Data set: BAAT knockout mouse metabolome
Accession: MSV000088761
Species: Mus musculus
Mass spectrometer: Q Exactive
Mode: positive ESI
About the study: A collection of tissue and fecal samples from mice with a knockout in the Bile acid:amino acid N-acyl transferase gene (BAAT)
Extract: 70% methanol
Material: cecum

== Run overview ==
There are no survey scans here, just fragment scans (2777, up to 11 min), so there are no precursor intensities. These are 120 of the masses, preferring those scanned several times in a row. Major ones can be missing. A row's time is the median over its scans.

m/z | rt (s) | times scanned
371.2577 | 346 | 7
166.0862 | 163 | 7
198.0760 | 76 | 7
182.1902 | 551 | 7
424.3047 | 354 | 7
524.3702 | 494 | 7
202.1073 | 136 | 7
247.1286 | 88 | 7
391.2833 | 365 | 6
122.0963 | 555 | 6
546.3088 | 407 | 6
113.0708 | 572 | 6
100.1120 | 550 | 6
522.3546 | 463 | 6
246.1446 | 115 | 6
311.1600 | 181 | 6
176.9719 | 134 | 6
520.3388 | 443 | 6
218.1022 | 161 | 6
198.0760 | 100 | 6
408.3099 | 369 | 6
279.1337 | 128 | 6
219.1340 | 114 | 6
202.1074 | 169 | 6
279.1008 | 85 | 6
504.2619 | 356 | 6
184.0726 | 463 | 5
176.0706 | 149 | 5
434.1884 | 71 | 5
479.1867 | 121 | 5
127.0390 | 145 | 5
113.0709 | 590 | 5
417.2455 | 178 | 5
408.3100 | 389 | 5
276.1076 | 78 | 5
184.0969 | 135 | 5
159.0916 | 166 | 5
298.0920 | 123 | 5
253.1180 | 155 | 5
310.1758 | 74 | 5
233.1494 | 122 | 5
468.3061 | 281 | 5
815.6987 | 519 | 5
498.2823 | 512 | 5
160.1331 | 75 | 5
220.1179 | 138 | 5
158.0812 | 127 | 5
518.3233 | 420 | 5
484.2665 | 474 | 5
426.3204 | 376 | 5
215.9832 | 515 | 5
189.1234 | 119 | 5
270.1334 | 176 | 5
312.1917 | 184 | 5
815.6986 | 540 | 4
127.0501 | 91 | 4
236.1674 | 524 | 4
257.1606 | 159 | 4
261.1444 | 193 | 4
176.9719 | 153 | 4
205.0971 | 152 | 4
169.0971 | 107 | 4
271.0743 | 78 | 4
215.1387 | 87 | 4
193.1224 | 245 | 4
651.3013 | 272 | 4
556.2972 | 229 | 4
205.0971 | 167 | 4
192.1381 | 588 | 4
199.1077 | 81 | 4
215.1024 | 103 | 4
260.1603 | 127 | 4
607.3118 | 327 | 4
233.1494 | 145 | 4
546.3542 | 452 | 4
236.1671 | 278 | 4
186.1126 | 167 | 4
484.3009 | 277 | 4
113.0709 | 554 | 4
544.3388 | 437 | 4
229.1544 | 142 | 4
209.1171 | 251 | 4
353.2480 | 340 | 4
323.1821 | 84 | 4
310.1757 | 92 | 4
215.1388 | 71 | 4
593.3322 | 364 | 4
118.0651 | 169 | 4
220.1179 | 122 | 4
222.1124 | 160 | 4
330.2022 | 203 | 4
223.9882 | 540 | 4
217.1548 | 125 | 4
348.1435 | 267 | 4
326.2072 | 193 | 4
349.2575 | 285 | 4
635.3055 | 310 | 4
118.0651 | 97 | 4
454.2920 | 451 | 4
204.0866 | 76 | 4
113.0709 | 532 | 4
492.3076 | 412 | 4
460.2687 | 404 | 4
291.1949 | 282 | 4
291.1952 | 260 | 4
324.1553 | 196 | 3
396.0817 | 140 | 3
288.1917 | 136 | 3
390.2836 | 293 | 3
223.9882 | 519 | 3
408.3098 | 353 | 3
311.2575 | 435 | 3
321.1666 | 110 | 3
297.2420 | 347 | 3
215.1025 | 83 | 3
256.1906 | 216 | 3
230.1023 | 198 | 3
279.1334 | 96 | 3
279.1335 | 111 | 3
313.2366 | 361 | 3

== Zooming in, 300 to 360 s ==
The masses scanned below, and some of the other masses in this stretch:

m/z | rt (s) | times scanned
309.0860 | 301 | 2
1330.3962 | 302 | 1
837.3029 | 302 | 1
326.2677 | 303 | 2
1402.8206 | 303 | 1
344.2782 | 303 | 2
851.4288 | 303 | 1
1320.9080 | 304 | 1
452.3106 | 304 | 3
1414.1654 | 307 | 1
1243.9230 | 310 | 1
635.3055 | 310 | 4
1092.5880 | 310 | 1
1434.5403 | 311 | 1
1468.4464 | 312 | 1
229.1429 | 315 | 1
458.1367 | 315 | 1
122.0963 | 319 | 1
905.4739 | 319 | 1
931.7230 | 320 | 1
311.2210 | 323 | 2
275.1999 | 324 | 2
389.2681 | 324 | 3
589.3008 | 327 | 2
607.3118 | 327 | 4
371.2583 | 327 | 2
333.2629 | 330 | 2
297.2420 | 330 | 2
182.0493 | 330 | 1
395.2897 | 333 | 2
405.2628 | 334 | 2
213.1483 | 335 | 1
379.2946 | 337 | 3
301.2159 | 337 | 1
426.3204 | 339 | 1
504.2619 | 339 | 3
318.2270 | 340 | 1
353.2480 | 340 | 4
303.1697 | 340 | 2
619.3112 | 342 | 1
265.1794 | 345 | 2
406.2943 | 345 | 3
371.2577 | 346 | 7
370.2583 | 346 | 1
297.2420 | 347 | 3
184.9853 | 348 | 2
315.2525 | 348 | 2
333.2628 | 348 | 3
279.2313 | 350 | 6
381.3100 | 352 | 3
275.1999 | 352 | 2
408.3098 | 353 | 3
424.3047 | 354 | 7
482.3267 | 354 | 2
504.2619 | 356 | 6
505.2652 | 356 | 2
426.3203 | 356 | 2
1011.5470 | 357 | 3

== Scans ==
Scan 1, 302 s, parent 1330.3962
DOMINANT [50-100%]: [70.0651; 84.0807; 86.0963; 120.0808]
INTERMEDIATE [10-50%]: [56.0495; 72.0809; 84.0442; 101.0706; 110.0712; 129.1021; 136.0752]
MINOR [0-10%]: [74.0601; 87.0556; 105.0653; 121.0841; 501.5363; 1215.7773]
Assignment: Small ions: 136.0752 C8H10NO+, 129.1021 C6H13N2O+, 120.0808 C8H10N+, 110.0712 C5H8N3+, 105.0653 C3H9N2O2+, 101.0706 C4H9N2O+, 87.0556 C3H7N2O+, 86.0963 C5H12N+, 84.0807 C5H10N+, 84.0442 C4H6NO+, 74.0601 C3H8NO+, 72.0809 C4H10N+, 70.0651 C4H8N+, 56.0495 C3H6N+. Commonly read as 136.0752 (tyrosine immonium), 120.0808 (phenylalanine immonium), 110.0712 (histidine immonium), though other structures fit.

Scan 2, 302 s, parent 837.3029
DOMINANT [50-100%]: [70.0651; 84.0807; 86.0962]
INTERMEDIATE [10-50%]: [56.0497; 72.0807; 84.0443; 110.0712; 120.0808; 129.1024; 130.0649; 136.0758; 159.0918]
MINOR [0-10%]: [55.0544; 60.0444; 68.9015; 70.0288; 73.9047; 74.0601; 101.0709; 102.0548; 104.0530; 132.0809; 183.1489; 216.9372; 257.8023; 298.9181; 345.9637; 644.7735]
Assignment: Small ions: 159.0918 C10H11N2+, 136.0758 C8H10NO+, 132.0809 C9H10N+, 130.0649 C9H8N+, 129.1024 C6H13N2O+, 120.0808 C8H10N+, 110.0712 C5H8N3+, 102.0548 C4H8NO2+, 101.0709 C4H9N2O+, 86.0962 C5H12N+, 84.0807 C5H10N+, 84.0443 C4H6NO+, 74.0601 C3H8NO+, 72.0807 C4H10N+, 70.0651 C4H8N+, 60.0444 C2H6NO+, 56.0497 C3H6N+, 55.0544 C4H7+. Commonly read as 136.0758 (tyrosine immonium), 120.0808 (phenylalanine immonium), 110.0712 (histidine immonium), though other structures fit.

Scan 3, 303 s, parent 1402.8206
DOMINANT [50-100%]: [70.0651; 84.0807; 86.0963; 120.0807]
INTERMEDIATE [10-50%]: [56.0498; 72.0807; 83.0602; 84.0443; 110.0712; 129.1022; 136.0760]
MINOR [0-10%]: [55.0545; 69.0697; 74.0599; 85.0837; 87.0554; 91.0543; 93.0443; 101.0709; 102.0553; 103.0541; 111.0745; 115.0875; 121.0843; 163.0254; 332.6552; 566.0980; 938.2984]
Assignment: Small ions: 136.0760 C8H10NO+, 129.1022 C6H13N2O+, 120.0807 C8H10N+, 110.0712 C5H8N3+, 103.0541 C8H7+, 101.0709 C4H9N2O+, 93.0443 C5H5N2+, 91.0543 C7H7+, 86.0963 C5H12N+, 84.0807 C5H10N+, 84.0443 C4H6NO+, 83.0602 C4H7N2+, 74.0599 C3H8NO+, 72.0807 C4H10N+, 70.0651 C4H8N+, 56.0498 C3H6N+, 55.0545 C4H7+. Commonly read as 136.0760 (tyrosine immonium), 120.0807 (phenylalanine immonium), 110.0712 (histidine immonium), though other structures fit.

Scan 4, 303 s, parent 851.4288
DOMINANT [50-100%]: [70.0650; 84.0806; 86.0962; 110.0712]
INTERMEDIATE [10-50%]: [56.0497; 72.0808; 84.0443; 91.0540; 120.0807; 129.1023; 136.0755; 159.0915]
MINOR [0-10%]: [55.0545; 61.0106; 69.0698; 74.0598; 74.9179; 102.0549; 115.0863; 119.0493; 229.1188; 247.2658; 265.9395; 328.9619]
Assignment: Small ions: 159.0915 C10H11N2+, 136.0755 C8H10NO+, 129.1023 C6H13N2O+, 120.0807 C8H10N+, 115.0863 C5H11N2O+, 110.0712 C5H8N3+, 102.0549 C4H8NO2+, 91.0540 C7H7+, 86.0962 C5H12N+, 84.0806 C5H10N+, 84.0443 C4H6NO+, 74.0598 C3H8NO+, 72.0808 C4H10N+, 70.0650 C4H8N+, 69.0698 C5H9+, 56.0497 C3H6N+, 55.0545 C4H7+. Commonly read as 159.0915 (tryptophan immonium), 136.0755 (tyrosine immonium), 120.0807 (phenylalanine immonium), though other structures fit.

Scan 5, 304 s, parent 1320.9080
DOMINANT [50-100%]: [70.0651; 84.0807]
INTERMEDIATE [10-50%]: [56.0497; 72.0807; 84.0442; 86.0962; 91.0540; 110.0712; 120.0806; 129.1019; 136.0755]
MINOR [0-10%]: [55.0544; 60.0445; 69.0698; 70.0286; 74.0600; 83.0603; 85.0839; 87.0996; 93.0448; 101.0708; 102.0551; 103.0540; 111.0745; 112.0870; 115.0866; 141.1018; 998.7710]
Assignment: Small ions: 136.0755 C8H10NO+, 129.1019 C6H13N2O+, 120.0806 C8H10N+, 110.0712 C5H8N3+, 101.0708 C4H9N2O+, 93.0448 C5H5N2+, 91.0540 C7H7+, 86.0962 C5H12N+, 84.0807 C5H10N+, 84.0442 C4H6NO+, 83.0603 C4H7N2+, 74.0600 C3H8NO+, 72.0807 C4H10N+, 70.0651 C4H8N+, 56.0497 C3H6N+, 55.0544 C4H7+. Commonly read as 136.0755 (tyrosine immonium), 120.0806 (phenylalanine immonium), 110.0712 (histidine immonium), though other structures fit.

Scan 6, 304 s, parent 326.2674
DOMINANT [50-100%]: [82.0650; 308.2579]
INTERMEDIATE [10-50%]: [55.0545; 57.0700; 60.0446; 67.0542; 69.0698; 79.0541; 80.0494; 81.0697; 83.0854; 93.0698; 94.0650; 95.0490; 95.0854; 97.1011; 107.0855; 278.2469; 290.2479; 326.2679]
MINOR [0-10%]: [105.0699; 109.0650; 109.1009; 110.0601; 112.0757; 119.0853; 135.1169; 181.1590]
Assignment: A weak lead: SPB 19:3;O3, C19H35NO3, [M+H]+. Confidence 0.75.
Peak formulas, by exact mass:
- 55.0545 C4H7+
- 57.0700 C4H9+
- 60.0446 C2H6NO+
- 67.0542 C5H7+
- 69.0698 C5H9+
- 79.0541 C6H7+
- 80.0494 C5H6N+
- 81.0697 C6H9+
- 82.0650 C5H8N+
- 83.0854 C6H11+
- 93.0698 C7H9+
- 94.0650 C6H8N+
- 95.0490 C6H7O+
- 95.0854 C7H11+
- 97.1011 C7H13+
- 105.0699 C8H9+
- 107.0855 C8H11+
- 109.0650 C7H9O+
- 109.1009 C8H13+
- 110.0601 C6H8NO+
- 112.0757 C6H10NO+
- 119.0853 C9H11+
- 135.1169 C10H15+
- 181.1590 C12H21O+
- 278.2469 C18H32NO+ (CH4O2 lost)
- 290.2479 C19H32NO+ (2 H2O lost)
- 308.2579 C19H34NO2+ (H2O lost)
- 326.2679 C19H36NO3+ (precursor)

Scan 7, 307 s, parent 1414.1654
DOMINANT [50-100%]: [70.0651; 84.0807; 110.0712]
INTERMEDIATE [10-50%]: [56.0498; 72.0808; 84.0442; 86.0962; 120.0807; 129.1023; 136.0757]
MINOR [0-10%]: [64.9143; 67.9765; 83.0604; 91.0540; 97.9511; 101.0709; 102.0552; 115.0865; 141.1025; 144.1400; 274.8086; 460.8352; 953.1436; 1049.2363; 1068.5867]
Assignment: Small ions: 141.1025 C7H13N2O+, 136.0757 C8H10NO+, 129.1023 C6H13N2O+, 120.0807 C8H10N+, 115.0865 C5H11N2O+, 110.0712 C5H8N3+, 102.0552 C4H8NO2+, 101.0709 C4H9N2O+, 91.0540 C7H7+, 86.0962 C5H12N+, 84.0807 C5H10N+, 84.0442 C4H6NO+, 83.0604 C4H7N2+, 72.0808 C4H10N+, 70.0651 C4H8N+, 56.0498 C3H6N+. Commonly read as 136.0757 (tyrosine immonium), 120.0807 (phenylalanine immonium), 110.0712 (histidine immonium), though other structures fit.

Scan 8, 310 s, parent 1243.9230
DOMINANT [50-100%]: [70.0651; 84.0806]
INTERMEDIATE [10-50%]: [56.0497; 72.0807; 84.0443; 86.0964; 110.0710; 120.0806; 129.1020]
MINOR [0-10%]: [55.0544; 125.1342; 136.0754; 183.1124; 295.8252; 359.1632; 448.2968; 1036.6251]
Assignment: Small ions: 136.0754 C8H10NO+, 129.1020 C6H13N2O+, 120.0806 C8H10N+, 110.0710 C5H8N3+, 86.0964 C5H12N+, 84.0806 C5H10N+, 84.0443 C4H6NO+, 72.0807 C4H10N+, 70.0651 C4H8N+, 56.0497 C3H6N+, 55.0544 C4H7+. Commonly read as 120.0806 (phenylalanine immonium), 110.0710 (histidine immonium), 86.0964 (leucine or isoleucine immonium), though other structures fit.

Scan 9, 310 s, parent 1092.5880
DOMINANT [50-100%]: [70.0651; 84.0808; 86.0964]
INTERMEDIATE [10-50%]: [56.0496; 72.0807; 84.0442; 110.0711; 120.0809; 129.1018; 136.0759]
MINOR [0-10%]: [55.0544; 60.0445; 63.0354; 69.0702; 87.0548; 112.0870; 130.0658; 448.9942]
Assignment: Small ions: 136.0759 C8H10NO+, 129.1018 C6H13N2O+, 120.0809 C8H10N+, 112.0870 C5H10N3+, 110.0711 C5H8N3+, 87.0548 C3H7N2O+, 86.0964 C5H12N+, 84.0808 C5H10N+, 84.0442 C4H6NO+, 72.0807 C4H10N+, 70.0651 C4H8N+, 69.0702 C5H9+, 60.0445 C2H6NO+, 56.0496 C3H6N+, 55.0544 C4H7+. Commonly read as 120.0809 (phenylalanine immonium), 110.0711 (histidine immonium), 86.0964 (leucine or isoleucine immonium), though other structures fit.

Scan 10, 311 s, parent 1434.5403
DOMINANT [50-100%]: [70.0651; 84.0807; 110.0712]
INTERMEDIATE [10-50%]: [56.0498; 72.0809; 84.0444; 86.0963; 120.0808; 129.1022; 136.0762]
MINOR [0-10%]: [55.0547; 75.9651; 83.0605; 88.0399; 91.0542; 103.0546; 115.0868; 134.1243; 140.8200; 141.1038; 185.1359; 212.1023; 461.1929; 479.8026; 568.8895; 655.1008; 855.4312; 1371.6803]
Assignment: Small ions: 136.0762 C8H10NO+, 129.1022 C6H13N2O+, 120.0808 C8H10N+, 115.0868 C5H11N2O+, 110.0712 C5H8N3+, 103.0546 C8H7+, 91.0542 C7H7+, 86.0963 C5H12N+, 84.0807 C5H10N+, 84.0444 C4H6NO+, 83.0605 C4H7N2+, 72.0809 C4H10N+, 70.0651 C4H8N+, 56.0498 C3H6N+, 55.0547 C4H7+. Commonly read as 136.0762 (tyrosine immonium), 120.0808 (phenylalanine immonium), 110.0712 (histidine immonium), though other structures fit.

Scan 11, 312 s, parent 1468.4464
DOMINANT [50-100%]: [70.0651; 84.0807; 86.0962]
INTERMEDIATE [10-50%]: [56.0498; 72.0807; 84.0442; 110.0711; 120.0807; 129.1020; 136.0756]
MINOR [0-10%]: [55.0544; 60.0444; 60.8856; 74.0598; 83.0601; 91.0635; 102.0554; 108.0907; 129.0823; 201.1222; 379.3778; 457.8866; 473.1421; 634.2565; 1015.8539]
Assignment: Small ions: 136.0756 C8H10NO+, 129.1020 C6H13N2O+, 120.0807 C8H10N+, 110.0711 C5H8N3+, 102.0554 C4H8NO2+, 86.0962 C5H12N+, 84.0807 C5H10N+, 84.0442 C4H6NO+, 83.0601 C4H7N2+, 74.0598 C3H8NO+, 72.0807 C4H10N+, 70.0651 C4H8N+, 56.0498 C3H6N+, 55.0544 C4H7+. Commonly read as 136.0756 (tyrosine immonium), 120.0807 (phenylalanine immonium), 110.0711 (histidine immonium), though other structures fit.

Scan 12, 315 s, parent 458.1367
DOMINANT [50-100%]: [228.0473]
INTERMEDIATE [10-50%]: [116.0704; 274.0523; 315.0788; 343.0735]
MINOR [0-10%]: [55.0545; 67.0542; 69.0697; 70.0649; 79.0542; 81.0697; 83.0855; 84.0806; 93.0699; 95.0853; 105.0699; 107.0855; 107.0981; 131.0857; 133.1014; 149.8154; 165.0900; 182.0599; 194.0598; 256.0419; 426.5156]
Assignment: Ion formula probably C22H24N3O6S+. Confidence 0.65. Likely class: Carboxylic acids and derivatives.
Peak formulas, by exact mass:
- 70.0649 C4H8N+
- 81.0697 C6H9+
- 95.0853 C7H11+
- 116.0704 C5H10NO2+
- 228.0473 C13H10NOS+
- 256.0419 C14H10NO2S+
- 274.0523 C14H12NO3S+
- 315.0788 C16H15N2O3S+
- 343.0735 C17H15N2O4S+
Chance of each structure for C22H23N3O6S [M+H]+:
- O=C(NC(CO)C(=O)N1CCCC1C(=O)O)C1CSC(c2ccc3ccccc3c2O)=N1 (in silico): 0.16
- something else: 0.84

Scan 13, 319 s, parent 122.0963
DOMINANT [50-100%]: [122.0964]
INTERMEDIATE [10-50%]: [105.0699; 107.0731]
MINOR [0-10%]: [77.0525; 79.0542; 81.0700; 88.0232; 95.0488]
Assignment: The ion is C8H12N+. Confidence 1.00. Likely class: Benzene and substituted derivatives.
Peak formulas, by exact mass:
- 79.0542 C6H7+ (C2H5N lost)
- 81.0700 C6H9+ (C2H3N lost)
- 105.0699 C8H9+ (NH3 lost)
- 122.0964 C8H12N+ (precursor)

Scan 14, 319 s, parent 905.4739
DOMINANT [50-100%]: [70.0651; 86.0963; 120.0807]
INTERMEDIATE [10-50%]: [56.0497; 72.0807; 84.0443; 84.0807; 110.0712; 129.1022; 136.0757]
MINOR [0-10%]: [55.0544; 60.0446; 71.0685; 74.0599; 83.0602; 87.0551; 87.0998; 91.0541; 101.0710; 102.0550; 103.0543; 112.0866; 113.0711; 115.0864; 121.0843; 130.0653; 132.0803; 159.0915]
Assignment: Small ions: 159.0915 C10H11N2+, 136.0757 C8H10NO+, 129.1022 C6H13N2O+, 120.0807 C8H10N+, 110.0712 C5H8N3+, 103.0543 C8H7+, 101.0710 C4H9N2O+, 91.0541 C7H7+, 87.0551 C3H7N2O+, 86.0963 C5H12N+, 84.0807 C5H10N+, 84.0443 C4H6NO+, 83.0602 C4H7N2+, 74.0599 C3H8NO+, 72.0807 C4H10N+, 70.0651 C4H8N+, 56.0497 C3H6N+, 55.0544 C4H7+. Commonly read as 136.0757 (tyrosine immonium), 120.0807 (phenylalanine immonium), 110.0712 (histidine immonium), though other structures fit.

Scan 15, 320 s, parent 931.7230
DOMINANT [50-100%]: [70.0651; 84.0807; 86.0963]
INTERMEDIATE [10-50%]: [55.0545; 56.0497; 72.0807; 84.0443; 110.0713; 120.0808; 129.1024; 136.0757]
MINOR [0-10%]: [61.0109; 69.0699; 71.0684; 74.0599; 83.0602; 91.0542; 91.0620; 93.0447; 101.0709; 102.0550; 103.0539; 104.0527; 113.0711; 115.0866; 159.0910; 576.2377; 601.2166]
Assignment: Small ions: 136.0757 C8H10NO+, 129.1024 C6H13N2O+, 120.0808 C8H10N+, 113.0711 C5H9N2O+, 110.0713 C5H8N3+, 102.0550 C4H8NO2+, 101.0709 C4H9N2O+, 91.0542 C7H7+, 86.0963 C5H12N+, 84.0807 C5H10N+, 84.0443 C4H6NO+, 83.0602 C4H7N2+, 74.0599 C3H8NO+, 72.0807 C4H10N+, 70.0651 C4H8N+, 69.0699 C5H9+, 56.0497 C3H6N+, 55.0545 C4H7+. Commonly read as 120.0808 (phenylalanine immonium), 110.0713 (histidine immonium), 86.0963 (leucine or isoleucine immonium), though other structures fit.

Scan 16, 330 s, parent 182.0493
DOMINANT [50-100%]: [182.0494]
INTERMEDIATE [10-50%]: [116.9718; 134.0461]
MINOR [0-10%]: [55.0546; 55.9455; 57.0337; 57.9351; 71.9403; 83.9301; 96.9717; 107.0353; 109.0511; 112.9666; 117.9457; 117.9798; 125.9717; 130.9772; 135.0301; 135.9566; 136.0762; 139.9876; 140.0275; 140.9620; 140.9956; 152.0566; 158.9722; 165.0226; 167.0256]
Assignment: C6H8N5S+; most likely C6H7N5S as [M+H]+. No structure assigned.

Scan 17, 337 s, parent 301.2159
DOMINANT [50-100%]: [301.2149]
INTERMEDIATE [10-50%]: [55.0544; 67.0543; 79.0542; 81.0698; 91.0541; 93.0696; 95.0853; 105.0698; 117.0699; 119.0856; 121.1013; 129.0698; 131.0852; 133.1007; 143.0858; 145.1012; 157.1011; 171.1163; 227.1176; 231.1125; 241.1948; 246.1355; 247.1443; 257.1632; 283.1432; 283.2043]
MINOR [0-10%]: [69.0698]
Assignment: The ion is C20H29O2+. Confidence 1.00.
Peak formulas, by exact mass:
- 55.0544 C4H7+
- 67.0543 C5H7+
- 69.0698 C5H9+
- 79.0542 C6H7+
- 81.0698 C6H9+
- 91.0541 C7H7+
- 93.0696 C7H9+
- 95.0853 C7H11+
- 105.0698 C8H9+
- 117.0699 C9H9+
- 119.0856 C9H11+
- 121.1013 C9H13+
- 129.0698 C10H9+
- 131.0852 C10H11+
- 133.1007 C10H13+
- 143.0858 C11H11+
- 145.1012 C11H13+
- 157.1011 C12H13+
- 171.1163 C13H15+
- 241.1948 C18H25+ (C2H4O2 lost)
- 283.2043 C20H27O+ (H2O lost)
- 301.2149 C20H29O2+ (precursor)

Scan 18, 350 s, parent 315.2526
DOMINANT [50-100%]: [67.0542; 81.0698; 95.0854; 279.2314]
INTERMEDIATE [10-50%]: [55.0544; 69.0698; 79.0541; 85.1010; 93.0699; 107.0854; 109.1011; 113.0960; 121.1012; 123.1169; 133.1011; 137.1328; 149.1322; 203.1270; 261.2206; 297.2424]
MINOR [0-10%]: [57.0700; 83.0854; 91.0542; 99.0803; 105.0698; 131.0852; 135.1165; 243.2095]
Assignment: C18H35O4+; most likely C18H34O4 as [M+H]+. No structure assigned. Confidence 0.92. Likely class: Fatty Acyls.
Peak formulas, by exact mass:
- 55.0544 C4H7+
- 57.0700 C4H9+
- 67.0542 C5H7+
- 69.0698 C5H9+
- 79.0541 C6H7+
- 81.0698 C6H9+
- 83.0854 C6H11+
- 85.1010 C6H13+
- 91.0542 C7H7+
- 93.0699 C7H9+
- 95.0854 C7H11+
- 99.0803 C6H11O+
- 105.0698 C8H9+
- 107.0854 C8H11+
- 109.1011 C8H13+
- 113.0960 C7H13O+
- 121.1012 C9H13+
- 123.1169 C9H15+
- 131.0852 C10H11+
- 133.1011 C10H13+
- 135.1165 C10H15+
- 137.1328 C10H17+
- 149.1322 C11H17+
- 203.1270 C10H19O4+
- 243.2095 C18H27+
- 261.2206 C18H29O+ (3 H2O lost)
- 279.2314 C18H31O2+ (2 H2O lost)
- 297.2424 C18H33O3+ (H2O lost)

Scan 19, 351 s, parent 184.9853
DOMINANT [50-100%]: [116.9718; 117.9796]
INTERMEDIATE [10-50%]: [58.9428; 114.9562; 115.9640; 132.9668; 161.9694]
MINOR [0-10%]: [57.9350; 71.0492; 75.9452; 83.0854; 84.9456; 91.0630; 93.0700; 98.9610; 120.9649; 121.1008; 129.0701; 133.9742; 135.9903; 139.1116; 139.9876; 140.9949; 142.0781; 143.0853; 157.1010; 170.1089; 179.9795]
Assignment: Likely inorganic or metal-containing ion. Confidence 0.80.

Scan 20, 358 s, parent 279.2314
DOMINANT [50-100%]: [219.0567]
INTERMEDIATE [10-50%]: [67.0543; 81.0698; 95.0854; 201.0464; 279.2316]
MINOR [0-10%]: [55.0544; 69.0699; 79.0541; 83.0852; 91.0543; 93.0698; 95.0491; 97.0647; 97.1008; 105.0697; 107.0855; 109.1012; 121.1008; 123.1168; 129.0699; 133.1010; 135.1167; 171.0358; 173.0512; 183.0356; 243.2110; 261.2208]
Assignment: The ion is C18H31O2+. May be an in-source fragment.

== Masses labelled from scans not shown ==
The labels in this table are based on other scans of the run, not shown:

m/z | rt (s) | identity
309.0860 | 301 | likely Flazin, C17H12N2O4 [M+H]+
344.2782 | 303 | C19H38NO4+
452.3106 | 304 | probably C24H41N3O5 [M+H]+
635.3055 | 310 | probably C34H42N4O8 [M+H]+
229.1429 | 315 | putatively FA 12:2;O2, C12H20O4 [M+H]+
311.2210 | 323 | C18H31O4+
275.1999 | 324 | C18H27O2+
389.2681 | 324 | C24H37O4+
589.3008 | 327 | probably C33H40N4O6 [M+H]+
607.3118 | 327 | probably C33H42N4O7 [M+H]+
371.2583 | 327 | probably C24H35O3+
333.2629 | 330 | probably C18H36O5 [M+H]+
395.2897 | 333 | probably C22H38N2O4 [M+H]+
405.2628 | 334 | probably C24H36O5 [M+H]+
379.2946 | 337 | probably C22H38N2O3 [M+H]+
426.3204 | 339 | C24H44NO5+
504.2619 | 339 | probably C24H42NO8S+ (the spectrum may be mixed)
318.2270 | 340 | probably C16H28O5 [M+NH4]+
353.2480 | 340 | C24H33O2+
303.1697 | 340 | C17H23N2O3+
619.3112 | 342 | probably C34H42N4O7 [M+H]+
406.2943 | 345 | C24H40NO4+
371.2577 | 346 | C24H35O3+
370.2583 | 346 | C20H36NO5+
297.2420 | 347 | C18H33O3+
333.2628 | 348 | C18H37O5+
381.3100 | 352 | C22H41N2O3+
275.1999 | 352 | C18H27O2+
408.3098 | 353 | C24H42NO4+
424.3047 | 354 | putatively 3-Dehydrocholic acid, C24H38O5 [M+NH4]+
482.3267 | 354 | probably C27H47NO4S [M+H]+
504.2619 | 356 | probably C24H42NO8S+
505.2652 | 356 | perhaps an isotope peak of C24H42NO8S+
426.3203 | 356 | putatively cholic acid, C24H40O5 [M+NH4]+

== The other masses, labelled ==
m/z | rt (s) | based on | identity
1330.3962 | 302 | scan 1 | not assigned
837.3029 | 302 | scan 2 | not assigned
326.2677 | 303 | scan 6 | tentatively SPB 19:3;O3, C19H35NO3 [M+H]+
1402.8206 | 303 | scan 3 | not assigned
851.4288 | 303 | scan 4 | not assigned
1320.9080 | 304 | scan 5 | not assigned
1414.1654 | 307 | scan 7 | not assigned
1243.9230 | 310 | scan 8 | not assigned
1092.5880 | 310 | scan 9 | not assigned
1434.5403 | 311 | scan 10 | not assigned
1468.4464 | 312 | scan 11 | not assigned
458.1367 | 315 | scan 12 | tentatively C22H24N3O6S+
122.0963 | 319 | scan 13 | C8H12N+
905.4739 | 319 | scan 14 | not assigned
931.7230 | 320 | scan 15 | not assigned
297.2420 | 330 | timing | probably [M+H-2H2O]+ of the molecule that gives 333.2629 (C18H36O5)
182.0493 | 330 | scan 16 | probably C6H7N5S [M+H]+
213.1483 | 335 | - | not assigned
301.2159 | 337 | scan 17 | C20H29O2+
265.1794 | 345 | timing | probably [M+H-2H2O]+ of the molecule that gives 318.2270 (C16H28O5)
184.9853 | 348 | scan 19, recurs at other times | probably an inorganic or metal-containing ion (perhaps background, or a peak's tail)
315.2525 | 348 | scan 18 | probably C18H34O4 [M+H]+
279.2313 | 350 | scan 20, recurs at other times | probably C18H31O2+ (perhaps background, or a peak's tail)
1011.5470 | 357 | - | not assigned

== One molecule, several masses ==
- At 330 s, 2 masses probably come from one molecule, C18H36O5: 333.2629 [M+H]+ and 297.2420 [M+H-2H2O]+.
- At 340 s, 2 masses probably come from one molecule, C16H28O5: 318.2270 [M+NH4]+ and 265.1794 [M+H-2H2O]+.